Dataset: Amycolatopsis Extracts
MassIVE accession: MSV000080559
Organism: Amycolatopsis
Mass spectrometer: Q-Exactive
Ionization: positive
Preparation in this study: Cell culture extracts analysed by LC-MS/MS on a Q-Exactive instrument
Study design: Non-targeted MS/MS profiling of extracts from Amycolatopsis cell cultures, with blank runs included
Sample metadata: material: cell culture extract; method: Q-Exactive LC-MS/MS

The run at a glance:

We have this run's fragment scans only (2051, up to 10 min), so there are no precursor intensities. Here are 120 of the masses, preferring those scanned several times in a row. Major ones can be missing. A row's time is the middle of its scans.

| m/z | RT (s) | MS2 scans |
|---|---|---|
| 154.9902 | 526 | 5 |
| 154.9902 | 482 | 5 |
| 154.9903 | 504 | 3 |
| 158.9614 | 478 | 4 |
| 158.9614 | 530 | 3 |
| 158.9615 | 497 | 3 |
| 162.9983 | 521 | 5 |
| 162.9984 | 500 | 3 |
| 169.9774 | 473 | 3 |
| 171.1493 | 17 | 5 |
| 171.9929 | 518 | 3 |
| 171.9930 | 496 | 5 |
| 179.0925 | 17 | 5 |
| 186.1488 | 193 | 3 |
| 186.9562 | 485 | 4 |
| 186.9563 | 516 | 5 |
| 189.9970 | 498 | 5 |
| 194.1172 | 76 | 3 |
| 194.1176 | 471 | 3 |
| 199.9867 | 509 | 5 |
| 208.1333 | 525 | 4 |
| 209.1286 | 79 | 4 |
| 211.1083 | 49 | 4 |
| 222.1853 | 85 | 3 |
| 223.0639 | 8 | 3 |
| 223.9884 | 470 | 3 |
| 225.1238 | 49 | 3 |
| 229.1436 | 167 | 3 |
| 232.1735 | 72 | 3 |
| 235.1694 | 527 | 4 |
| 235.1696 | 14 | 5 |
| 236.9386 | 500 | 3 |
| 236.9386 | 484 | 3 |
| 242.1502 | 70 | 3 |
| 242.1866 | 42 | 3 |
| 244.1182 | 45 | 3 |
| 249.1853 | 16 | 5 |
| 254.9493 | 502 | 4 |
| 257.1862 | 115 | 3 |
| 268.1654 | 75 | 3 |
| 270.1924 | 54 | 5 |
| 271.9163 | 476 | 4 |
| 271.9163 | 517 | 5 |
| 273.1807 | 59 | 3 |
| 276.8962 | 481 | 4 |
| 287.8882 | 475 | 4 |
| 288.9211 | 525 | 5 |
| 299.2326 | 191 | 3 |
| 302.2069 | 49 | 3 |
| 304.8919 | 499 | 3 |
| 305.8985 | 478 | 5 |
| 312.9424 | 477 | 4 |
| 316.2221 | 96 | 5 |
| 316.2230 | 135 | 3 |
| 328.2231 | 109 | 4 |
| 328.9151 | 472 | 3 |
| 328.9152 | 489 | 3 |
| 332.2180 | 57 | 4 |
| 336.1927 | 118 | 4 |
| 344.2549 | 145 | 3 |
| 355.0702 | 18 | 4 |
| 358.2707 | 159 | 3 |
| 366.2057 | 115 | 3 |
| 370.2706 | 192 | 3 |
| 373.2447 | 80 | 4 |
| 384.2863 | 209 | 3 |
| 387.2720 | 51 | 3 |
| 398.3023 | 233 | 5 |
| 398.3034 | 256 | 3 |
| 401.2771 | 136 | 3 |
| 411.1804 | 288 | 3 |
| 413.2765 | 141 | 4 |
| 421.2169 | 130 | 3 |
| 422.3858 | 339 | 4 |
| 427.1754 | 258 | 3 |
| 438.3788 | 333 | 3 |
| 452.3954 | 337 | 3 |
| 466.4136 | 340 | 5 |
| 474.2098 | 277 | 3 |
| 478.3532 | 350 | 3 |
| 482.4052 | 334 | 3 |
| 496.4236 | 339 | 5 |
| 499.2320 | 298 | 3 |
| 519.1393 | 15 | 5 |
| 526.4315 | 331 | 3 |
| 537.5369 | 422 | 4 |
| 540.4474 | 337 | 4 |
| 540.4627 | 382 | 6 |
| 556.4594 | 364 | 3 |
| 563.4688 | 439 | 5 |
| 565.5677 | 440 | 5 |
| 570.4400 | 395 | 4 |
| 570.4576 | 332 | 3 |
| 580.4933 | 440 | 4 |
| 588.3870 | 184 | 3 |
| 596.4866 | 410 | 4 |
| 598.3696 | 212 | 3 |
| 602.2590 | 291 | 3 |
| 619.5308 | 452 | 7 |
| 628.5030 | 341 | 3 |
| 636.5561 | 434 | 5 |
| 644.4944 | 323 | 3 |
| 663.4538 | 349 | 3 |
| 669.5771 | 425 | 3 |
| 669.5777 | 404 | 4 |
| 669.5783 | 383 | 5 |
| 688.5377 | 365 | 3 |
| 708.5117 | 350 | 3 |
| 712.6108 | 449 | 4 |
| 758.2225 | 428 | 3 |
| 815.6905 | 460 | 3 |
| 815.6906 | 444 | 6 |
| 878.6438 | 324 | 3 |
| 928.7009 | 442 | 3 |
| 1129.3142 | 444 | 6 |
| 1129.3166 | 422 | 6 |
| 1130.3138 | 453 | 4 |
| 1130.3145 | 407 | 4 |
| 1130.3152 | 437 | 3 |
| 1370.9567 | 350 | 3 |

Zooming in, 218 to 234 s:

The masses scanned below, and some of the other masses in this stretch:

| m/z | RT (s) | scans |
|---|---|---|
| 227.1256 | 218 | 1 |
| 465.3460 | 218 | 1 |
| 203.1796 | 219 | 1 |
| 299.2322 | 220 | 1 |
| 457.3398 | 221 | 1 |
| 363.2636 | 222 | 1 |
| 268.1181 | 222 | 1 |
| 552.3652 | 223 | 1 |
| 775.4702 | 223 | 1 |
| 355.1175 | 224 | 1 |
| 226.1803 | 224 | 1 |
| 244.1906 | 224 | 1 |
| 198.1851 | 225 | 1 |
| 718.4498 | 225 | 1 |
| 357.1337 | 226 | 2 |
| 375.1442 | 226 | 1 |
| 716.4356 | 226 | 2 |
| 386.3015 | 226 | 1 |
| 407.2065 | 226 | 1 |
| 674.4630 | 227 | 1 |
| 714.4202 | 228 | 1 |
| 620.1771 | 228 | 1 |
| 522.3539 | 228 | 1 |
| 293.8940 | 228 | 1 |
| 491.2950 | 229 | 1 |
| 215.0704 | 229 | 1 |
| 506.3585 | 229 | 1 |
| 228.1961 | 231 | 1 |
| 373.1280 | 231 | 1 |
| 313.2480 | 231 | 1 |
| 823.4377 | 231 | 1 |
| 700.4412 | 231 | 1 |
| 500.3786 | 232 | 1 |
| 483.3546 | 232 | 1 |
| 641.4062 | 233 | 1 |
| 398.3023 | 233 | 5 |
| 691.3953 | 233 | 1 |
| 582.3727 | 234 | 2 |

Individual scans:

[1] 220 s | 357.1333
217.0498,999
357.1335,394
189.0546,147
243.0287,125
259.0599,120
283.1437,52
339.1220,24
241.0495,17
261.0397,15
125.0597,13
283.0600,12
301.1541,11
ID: Composition C20H21O6+; not identified further. Confidence 0.97.
Assigned peaks: 189.0546 = C11H9O3+; 217.0498 = C12H9O4+; 243.0287 = C13H7O5+; 259.0599 = C14H11O5+ (C6H10O lost); 357.1335 = precursor
Chance of each structure for C20H20O6 [M+H]+: norsolorinic acid anthrone, CCCCCC(=O)c1c(O)cc2c(c1O)C(=O)c1c(O)cc(O)cc1C2, p=0.32; not listed, p=0.68

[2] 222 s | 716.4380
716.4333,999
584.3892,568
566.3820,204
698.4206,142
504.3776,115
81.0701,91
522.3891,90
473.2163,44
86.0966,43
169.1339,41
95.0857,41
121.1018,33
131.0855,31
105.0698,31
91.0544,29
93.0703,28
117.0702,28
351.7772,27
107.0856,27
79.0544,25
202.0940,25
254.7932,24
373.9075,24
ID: By mass alone: 169.1339 C9H17N2O+, 131.0855 C10H11+, 121.1018 C9H13+, 105.0698 C8H9+, 95.0857 C7H11+, 93.0703 C7H9+, 91.0544 C7H7+, 86.0966 C5H12N+, 81.0701 C6H9+.

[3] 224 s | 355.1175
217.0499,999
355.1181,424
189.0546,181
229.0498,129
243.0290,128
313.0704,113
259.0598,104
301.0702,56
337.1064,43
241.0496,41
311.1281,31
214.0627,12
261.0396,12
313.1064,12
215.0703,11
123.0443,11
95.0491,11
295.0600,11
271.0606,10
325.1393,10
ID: C20H19O6+; most likely C20H18O6 as [M+H]+. No structure assigned. Confidence 0.85.
Assigned peaks: 189.0546 = C11H9O3+; 217.0499 = C12H9O4+; 229.0498 = C13H9O4+; 241.0496 = C14H9O4+; 243.0290 = C13H7O5+; 259.0598 = C14H11O5+ (C6H8O lost); 301.0702 = C16H13O6+ (C4H6 lost); 313.0704 = C17H13O6+ (C3H6 lost); 337.1064 = C20H17O5+ (H2O lost); 355.1181 = precursor

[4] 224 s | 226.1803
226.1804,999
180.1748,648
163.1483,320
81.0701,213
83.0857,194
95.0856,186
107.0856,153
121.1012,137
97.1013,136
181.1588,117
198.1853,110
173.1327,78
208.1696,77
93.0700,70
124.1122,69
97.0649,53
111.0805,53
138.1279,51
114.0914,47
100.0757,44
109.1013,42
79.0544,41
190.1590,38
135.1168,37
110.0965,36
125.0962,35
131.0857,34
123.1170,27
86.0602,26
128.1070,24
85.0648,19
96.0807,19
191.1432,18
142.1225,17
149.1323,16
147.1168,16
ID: Level 3: related to the [M+H-H2O]+ ion of Brassylic acid, O=C(O)CCCCCCCCCCCC(=O)O, with +HN -O (-0.9840 Da). That gives C13H24NO2+. Likely change: O replaced by NH (such as acid to amide). The scaffold is a hypothesis.
Assigned peaks: 79.0544 = C6H7+; 81.0701 = C6H9+; 83.0857 = C6H11+; 85.0648 = C5H9O+; 93.0700 = C7H9+; 95.0856 = C7H11+; 96.0807 = C6H10N+; 97.0649 = C6H9O+; 97.1013 = C7H13+; 100.0757 = C5H10NO+; 107.0856 = C8H11+; 109.1013 = C8H13+; 110.0965 = C7H12N+; 111.0805 = C7H11O+; 114.0914 = C6H12NO+; 121.1012 = C9H13+; 123.1170 = C9H15+; 124.1122 = C8H14N+; 125.0962 = C8H13O+; 128.1070 = C7H14NO+ (C6H10O lost); 131.0857 = C10H11+; 135.1168 = C10H15+ (C3H9NO2 lost); 138.1279 = C9H16N+ (C4H8O2 lost); 147.1168 = C11H15+; 149.1323 = C11H17+ (C2H7NO2 lost); 163.1483 = C12H19+ (CH5NO2 lost); 173.1327 = C13H17+ (2 H2O + NH3 lost); 180.1748 = C12H22N+ (CH2O2 lost); 181.1588 = C12H21O+ (CH3NO lost); 190.1590 = C13H20N+ (2 H2O lost); 191.1432 = C13H19O+ (H2O + NH3 lost); 208.1696 = C13H22NO+ (H2O lost); 226.1804 = precursor

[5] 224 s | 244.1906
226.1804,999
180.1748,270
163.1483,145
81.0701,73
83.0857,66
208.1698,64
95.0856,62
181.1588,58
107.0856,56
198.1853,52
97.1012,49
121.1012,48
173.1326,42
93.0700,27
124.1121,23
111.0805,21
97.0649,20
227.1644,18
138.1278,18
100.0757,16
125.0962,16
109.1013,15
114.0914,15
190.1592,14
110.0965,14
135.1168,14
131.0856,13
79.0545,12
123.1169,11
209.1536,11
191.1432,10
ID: C13H26NO3+; most likely C13H25NO3 as [M+H]+. No structure assigned. Confidence 0.99. Class: Fatty Acyls.
Assigned peaks: 81.0701 = C6H9+; 83.0857 = C6H11+; 95.0856 = C7H11+; 97.1012 = C7H13+; 107.0856 = C8H11+; 121.1012 = C9H13+; 163.1483 = C12H19+; 173.1326 = C13H17+; 180.1748 = C12H22N+ (CH2O2 + H2O lost); 181.1588 = C12H21O+ (CH5NO2 lost); 198.1853 = C12H24NO+ (CH2O2 lost); 208.1698 = C13H22NO+ (2 H2O lost); 226.1804 = C13H24NO2+ (H2O lost)
Chance of each structure for C13H25NO3 [M+H]+: 13-amino-13-oxotridecanoic acid, NC(=O)CCCCCCCCCCCC(=O)O (in silico), p=0.21; not listed, p=0.79

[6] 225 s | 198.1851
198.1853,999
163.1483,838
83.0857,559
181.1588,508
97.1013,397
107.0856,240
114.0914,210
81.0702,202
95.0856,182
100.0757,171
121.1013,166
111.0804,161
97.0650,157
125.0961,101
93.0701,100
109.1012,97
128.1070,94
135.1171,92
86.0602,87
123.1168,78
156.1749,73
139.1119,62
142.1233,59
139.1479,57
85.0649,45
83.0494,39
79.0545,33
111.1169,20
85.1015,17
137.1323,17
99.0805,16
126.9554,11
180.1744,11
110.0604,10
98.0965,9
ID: Composition C12H24NO+; not identified further. Confidence 1.00.
Assigned peaks: 81.0702 = C6H9+; 83.0494 = C5H7O+; 83.0857 = C6H11+; 85.0649 = C5H9O+; 86.0602 = C4H8NO+; 93.0701 = C7H9+; 95.0856 = C7H11+; 97.0650 = C6H9O+; 97.1013 = C7H13+; 100.0757 = C5H10NO+ (C7H14 lost); 107.0856 = C8H11+; 109.1012 = C8H13+ (C4H11NO lost); 111.0804 = C7H11O+ (C5H13N lost); 114.0914 = C6H12NO+ (C6H12 lost); 121.1013 = C9H13+; 123.1168 = C9H15+ (C3H9NO lost); 125.0961 = C8H13O+ (C4H11N lost); 128.1070 = C7H14NO+ (C5H10 lost); 135.1171 = C10H15+; 139.1119 = C9H15O+ (C3H9N lost); 139.1479 = C10H19+ (C2H5NO lost); 142.1233 = C8H16NO+ (C4H8 lost); 156.1749 = C10H22N+ (C2H2O lost); 163.1483 = C12H19+ (H2O + NH3 lost); 181.1588 = C12H21O+ (NH3 lost); 198.1853 = precursor

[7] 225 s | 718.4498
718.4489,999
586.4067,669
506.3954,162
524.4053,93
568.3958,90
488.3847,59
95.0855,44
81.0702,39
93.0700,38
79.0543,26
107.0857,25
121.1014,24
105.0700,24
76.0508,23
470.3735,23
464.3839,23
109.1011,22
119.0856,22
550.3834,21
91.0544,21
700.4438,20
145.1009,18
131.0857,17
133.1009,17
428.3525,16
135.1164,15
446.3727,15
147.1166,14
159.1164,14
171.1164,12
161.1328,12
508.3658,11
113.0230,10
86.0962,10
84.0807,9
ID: Losses from the precursor: C5H8O4 to 586.4067. By mass alone: 95.0855 C7H11+, 93.0700 C7H9+, 81.0702 C6H9+.

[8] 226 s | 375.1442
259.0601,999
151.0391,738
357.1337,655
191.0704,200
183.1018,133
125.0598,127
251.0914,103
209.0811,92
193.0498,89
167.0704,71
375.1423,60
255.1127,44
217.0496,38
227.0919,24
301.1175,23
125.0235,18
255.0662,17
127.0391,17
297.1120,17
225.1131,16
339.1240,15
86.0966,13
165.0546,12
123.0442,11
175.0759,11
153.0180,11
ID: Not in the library, but it fragments like Octoketide 4b (Cc1cc(O)cc2c1C(=O)CC(O)(Cc1cc(=O)cc(O)o1)O2) offset by +56.0626 = +C4H8. Ion C20H23O7+, neutral C20H22O7.
Assigned peaks: 125.0598 = C7H9O2+; 127.0391 = C6H7O3+; 151.0391 = C8H7O3+; 153.0180 = C7H5O4+; 167.0704 = C9H11O3+; 183.1018 = C10H15O3+; 191.0704 = C11H11O3+; 193.0498 = C10H9O4+; 209.0811 = C11H13O4+; 217.0496 = C12H9O4+; 227.0919 = C11H15O5+; 251.0914 = C13H15O5+; 259.0601 = C14H11O5+; 357.1337 = C20H21O6+ (H2O lost); 375.1423 = precursor

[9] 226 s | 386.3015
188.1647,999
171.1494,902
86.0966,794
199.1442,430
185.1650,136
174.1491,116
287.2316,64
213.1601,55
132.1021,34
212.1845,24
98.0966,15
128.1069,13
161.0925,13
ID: C20H40N3O4+; most likely C20H39N3O4 as [M+H]+. No structure assigned. Confidence 0.99. Class: Polypeptides.
Assigned peaks: 86.0966 = C5H12N+; 171.1494 = C9H19N2O+; 174.1491 = C9H20NO2+; 185.1650 = C10H21N2O+; 188.1647 = C10H22NO2+; 199.1442 = C10H19N2O2+; 213.1601 = C11H21N2O2+; 287.2316 = C15H31N2O3+ (C5H9NO lost)

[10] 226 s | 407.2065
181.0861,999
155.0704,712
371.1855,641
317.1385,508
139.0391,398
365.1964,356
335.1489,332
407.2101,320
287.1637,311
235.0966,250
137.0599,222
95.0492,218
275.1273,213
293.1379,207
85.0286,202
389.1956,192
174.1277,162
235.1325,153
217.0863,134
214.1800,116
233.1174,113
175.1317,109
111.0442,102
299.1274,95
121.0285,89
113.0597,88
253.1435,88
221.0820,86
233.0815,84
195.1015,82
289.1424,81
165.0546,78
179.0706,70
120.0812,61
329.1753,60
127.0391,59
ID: C22H31O7+; most likely C22H30O7 as [M+H]+. No structure assigned. Confidence 0.86.
Assigned peaks: 85.0286 = C4H5O2+; 95.0492 = C6H7O+; 111.0442 = C6H7O2+; 113.0597 = C6H9O2+; 121.0285 = C7H5O2+; 127.0391 = C6H7O3+; 137.0599 = C8H9O2+; 139.0391 = C7H7O3+; 155.0704 = C8H11O3+; 165.0546 = C9H9O3+; 179.0706 = C10H11O3+; 181.0861 = C10H13O3+; 195.1015 = C11H15O3+; 217.0863 = C13H13O3+; 221.0820 = C12H13O4+; 233.0815 = C13H13O4+; 233.1174 = C14H17O3+; 235.0966 = C13H15O4+; 235.1325 = C14H19O3+; 253.1435 = C14H21O4+; 275.1273 = C16H19O4+; 287.1637 = C18H23O3+; 289.1424 = C17H21O4+; 293.1379 = C16H21O5+; 317.1385 = C18H21O5+ (C4H10O2 lost); 329.1753 = C20H25O4+ (C2H6O3 lost); 335.1489 = C18H23O6+ (C4H8O lost); 365.1964 = C20H29O6+ (C2H2O lost); 371.1855 = C22H27O5+ (2 H2O lost); 389.1956 = C22H29O6+ (H2O lost); 407.2101 = precursor

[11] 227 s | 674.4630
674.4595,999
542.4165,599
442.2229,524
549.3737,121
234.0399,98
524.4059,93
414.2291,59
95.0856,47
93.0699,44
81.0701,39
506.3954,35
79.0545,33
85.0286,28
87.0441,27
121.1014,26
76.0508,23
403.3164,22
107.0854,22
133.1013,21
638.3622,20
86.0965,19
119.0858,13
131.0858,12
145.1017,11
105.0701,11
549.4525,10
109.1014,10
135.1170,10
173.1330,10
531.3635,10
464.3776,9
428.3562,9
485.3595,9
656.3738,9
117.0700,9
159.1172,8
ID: By mass alone: 95.0856 C7H11+, 93.0699 C7H9+, 81.0701 C6H9+, 79.0545 C6H7+.

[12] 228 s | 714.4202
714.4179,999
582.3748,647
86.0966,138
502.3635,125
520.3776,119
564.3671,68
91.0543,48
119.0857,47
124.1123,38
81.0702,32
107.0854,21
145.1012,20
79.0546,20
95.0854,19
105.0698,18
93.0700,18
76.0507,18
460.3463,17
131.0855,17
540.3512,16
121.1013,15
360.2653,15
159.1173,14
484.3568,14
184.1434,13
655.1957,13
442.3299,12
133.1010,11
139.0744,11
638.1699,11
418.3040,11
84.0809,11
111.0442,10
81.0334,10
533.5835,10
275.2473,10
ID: Ion formula probably C38H61NNaO10+. Confidence 0.51.
Assigned peaks: 81.0702 = C6H9+; 86.0966 = C5H12N+; 91.0543 = C7H7+; 119.0857 = C9H11+; 124.1123 = C8H14N+; 714.4179 = precursor

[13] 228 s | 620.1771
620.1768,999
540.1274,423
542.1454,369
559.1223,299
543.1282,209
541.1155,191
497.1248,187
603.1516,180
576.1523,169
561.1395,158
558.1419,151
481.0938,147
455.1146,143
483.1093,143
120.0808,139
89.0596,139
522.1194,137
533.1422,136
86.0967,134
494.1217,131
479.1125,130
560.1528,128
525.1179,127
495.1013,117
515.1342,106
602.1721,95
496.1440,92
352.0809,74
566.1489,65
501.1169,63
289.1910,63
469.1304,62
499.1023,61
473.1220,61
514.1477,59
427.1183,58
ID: Ion formula probably C32H30NO12+. Confidence 0.75.
Assigned peaks: 86.0967 = C5H12N+; 89.0596 = C4H9O2+; 120.0808 = C8H10N+; 352.0809 = C19H14NO6+; 427.1183 = C26H19O6+; 455.1146 = C27H19O7+; 469.1304 = C28H21O7+; 473.1220 = C27H21O8+; 479.1125 = C29H19O7+; 483.1093 = C28H19O8+; 497.1248 = C29H21O8+; 499.1023 = C28H19O9+; 501.1169 = C28H21O9+; 515.1342 = C29H23O9+; 522.1194 = C30H20NO8+; 525.1179 = C30H21O9+; 533.1422 = C29H25O10+ (C3H5NO2 lost); 540.1274 = C30H22NO9+; 541.1155 = C30H21O10+; 542.1454 = C30H24NO9+ (C2H6O3 lost); 543.1282 = C30H23O10+ (C2H7NO2 lost); 558.1419 = C30H24NO10+ (C2H6O2 lost); 559.1223 = C30H23O11+ (C2H7NO lost); 560.1528 = C30H26NO10+ (C2H4O2 lost); 561.1395 = C30H25O11+ (C2H5NO lost); 576.1523 = C30H26NO11+ (C2H4O lost); 603.1516 = C32H27O12+ (NH3 lost); 620.1768 = precursor

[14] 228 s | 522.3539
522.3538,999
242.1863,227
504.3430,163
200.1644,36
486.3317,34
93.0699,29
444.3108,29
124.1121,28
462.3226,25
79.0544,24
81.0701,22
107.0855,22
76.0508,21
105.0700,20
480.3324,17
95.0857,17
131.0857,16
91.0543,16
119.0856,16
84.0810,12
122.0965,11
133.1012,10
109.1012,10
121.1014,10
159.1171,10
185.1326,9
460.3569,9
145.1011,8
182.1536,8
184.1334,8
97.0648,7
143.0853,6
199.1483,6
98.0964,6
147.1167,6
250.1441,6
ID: C28H48N3O6+; most likely C28H47N3O6 as [M+H]+. No structure assigned. Confidence 0.84.
Assigned peaks: 79.0544 = C6H7+; 81.0701 = C6H9+; 84.0810 = C5H10N+; 91.0543 = C7H7+; 93.0699 = C7H9+; 95.0857 = C7H11+; 105.0700 = C8H9+; 107.0855 = C8H11+; 109.1012 = C8H13+; 119.0856 = C9H11+; 121.1014 = C9H13+; 122.0965 = C8H12N+; 124.1121 = C8H14N+; 131.0857 = C10H11+; 133.1012 = C10H13+; 159.1171 = C12H15+; 185.1326 = C14H17+; 200.1644 = C11H22NO2+; 242.1863 = C12H24N3O2+; 444.3108 = C27H42NO4+ (CH6N2O2 lost); 462.3226 = C27H44NO5+ (CH4N2O lost); 480.3324 = C27H46NO6+ (CH2N2 lost); 486.3317 = C28H44N3O4+ (2 H2O lost); 504.3430 = C28H46N3O5+ (H2O lost); 522.3538 = precursor

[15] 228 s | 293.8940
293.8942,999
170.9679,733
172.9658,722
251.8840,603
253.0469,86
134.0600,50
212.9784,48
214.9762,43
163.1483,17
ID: Likely inorganic or metal-containing ion. Confidence 0.80.

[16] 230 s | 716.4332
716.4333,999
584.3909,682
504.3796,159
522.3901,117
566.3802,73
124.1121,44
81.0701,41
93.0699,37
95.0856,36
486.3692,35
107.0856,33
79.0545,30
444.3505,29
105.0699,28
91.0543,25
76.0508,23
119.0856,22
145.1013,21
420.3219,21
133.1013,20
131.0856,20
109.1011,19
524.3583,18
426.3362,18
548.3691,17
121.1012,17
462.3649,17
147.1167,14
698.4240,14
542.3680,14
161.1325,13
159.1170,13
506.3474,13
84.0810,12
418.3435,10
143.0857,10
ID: Losses from the precursor: C5H8O4 to 584.3909. By mass alone: 124.1121 C8H14N+, 95.0856 C7H11+, 93.0699 C7H9+, 81.0701 C6H9+. Formula candidates: C35H62N3O12+, score 0.14.

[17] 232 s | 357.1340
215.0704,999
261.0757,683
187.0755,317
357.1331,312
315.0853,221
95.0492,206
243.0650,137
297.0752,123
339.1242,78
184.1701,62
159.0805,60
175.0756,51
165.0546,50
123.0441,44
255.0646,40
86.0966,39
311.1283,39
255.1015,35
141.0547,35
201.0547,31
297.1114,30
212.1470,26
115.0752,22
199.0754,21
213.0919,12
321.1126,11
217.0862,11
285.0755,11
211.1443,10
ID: Composition C20H21O6+; not identified further. Confidence 1.00.
Assigned peaks: 95.0492 = C6H7O+; 123.0441 = C7H7O2+; 159.0805 = C11H11O+; 165.0546 = C9H9O3+; 175.0756 = C11H11O2+; 187.0755 = C12H11O2+; 215.0704 = C13H11O3+; 243.0650 = C14H11O4+; 255.0646 = C15H11O4+; 261.0757 = C14H13O5+ (C6H8O lost); 297.0752 = C17H13O5+ (C3H8O lost); 315.0853 = C17H15O6+ (C3H6 lost); 339.1242 = C20H19O5+ (H2O lost); 357.1331 = precursor

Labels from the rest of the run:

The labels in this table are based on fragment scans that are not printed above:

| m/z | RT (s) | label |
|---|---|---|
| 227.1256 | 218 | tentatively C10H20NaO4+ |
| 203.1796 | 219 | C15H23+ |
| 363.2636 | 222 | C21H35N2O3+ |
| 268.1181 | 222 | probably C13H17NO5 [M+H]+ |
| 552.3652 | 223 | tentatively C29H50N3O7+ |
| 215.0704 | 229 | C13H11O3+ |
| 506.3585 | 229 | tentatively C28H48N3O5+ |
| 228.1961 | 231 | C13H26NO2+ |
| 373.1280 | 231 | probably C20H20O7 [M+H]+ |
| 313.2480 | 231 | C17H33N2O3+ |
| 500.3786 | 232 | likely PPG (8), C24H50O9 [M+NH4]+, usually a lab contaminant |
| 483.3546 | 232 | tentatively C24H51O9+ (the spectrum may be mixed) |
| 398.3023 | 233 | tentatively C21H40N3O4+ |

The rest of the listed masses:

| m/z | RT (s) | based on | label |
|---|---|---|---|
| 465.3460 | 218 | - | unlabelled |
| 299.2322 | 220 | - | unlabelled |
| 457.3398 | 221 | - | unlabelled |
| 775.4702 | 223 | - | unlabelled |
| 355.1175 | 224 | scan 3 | probably C20H18O6 [M+H]+ |
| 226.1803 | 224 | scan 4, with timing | probably [M+H-H2O]+ of the molecule that gives 244.1906 (C13H25NO3) |
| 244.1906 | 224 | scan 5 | probably C13H25NO3 [M+H]+ |
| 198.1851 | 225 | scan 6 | C12H24NO+ |
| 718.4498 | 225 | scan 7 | unlabelled |
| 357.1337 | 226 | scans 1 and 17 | C20H21O6+ |
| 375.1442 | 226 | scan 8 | C20H23O7+ |
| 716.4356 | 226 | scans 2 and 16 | unlabelled |
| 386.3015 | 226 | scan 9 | probably C20H39N3O4 [M+H]+ |
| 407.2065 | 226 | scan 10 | probably C22H30O7 [M+H]+ |
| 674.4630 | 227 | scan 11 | unlabelled |
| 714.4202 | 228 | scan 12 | tentatively C38H61NNaO10+ |
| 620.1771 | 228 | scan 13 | tentatively C32H30NO12+ |
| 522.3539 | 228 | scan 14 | probably C28H47N3O6 [M+H]+ |
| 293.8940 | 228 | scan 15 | probably an inorganic or metal-containing ion |
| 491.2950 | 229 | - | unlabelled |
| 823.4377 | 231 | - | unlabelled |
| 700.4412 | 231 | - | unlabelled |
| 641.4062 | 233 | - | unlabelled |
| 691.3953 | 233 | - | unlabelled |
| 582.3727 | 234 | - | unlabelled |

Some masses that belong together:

- At 224 s, 2 masses probably come from one molecule, C13H25NO3: 244.1906 [M+H]+ and 226.1803 [M+H-H2O]+.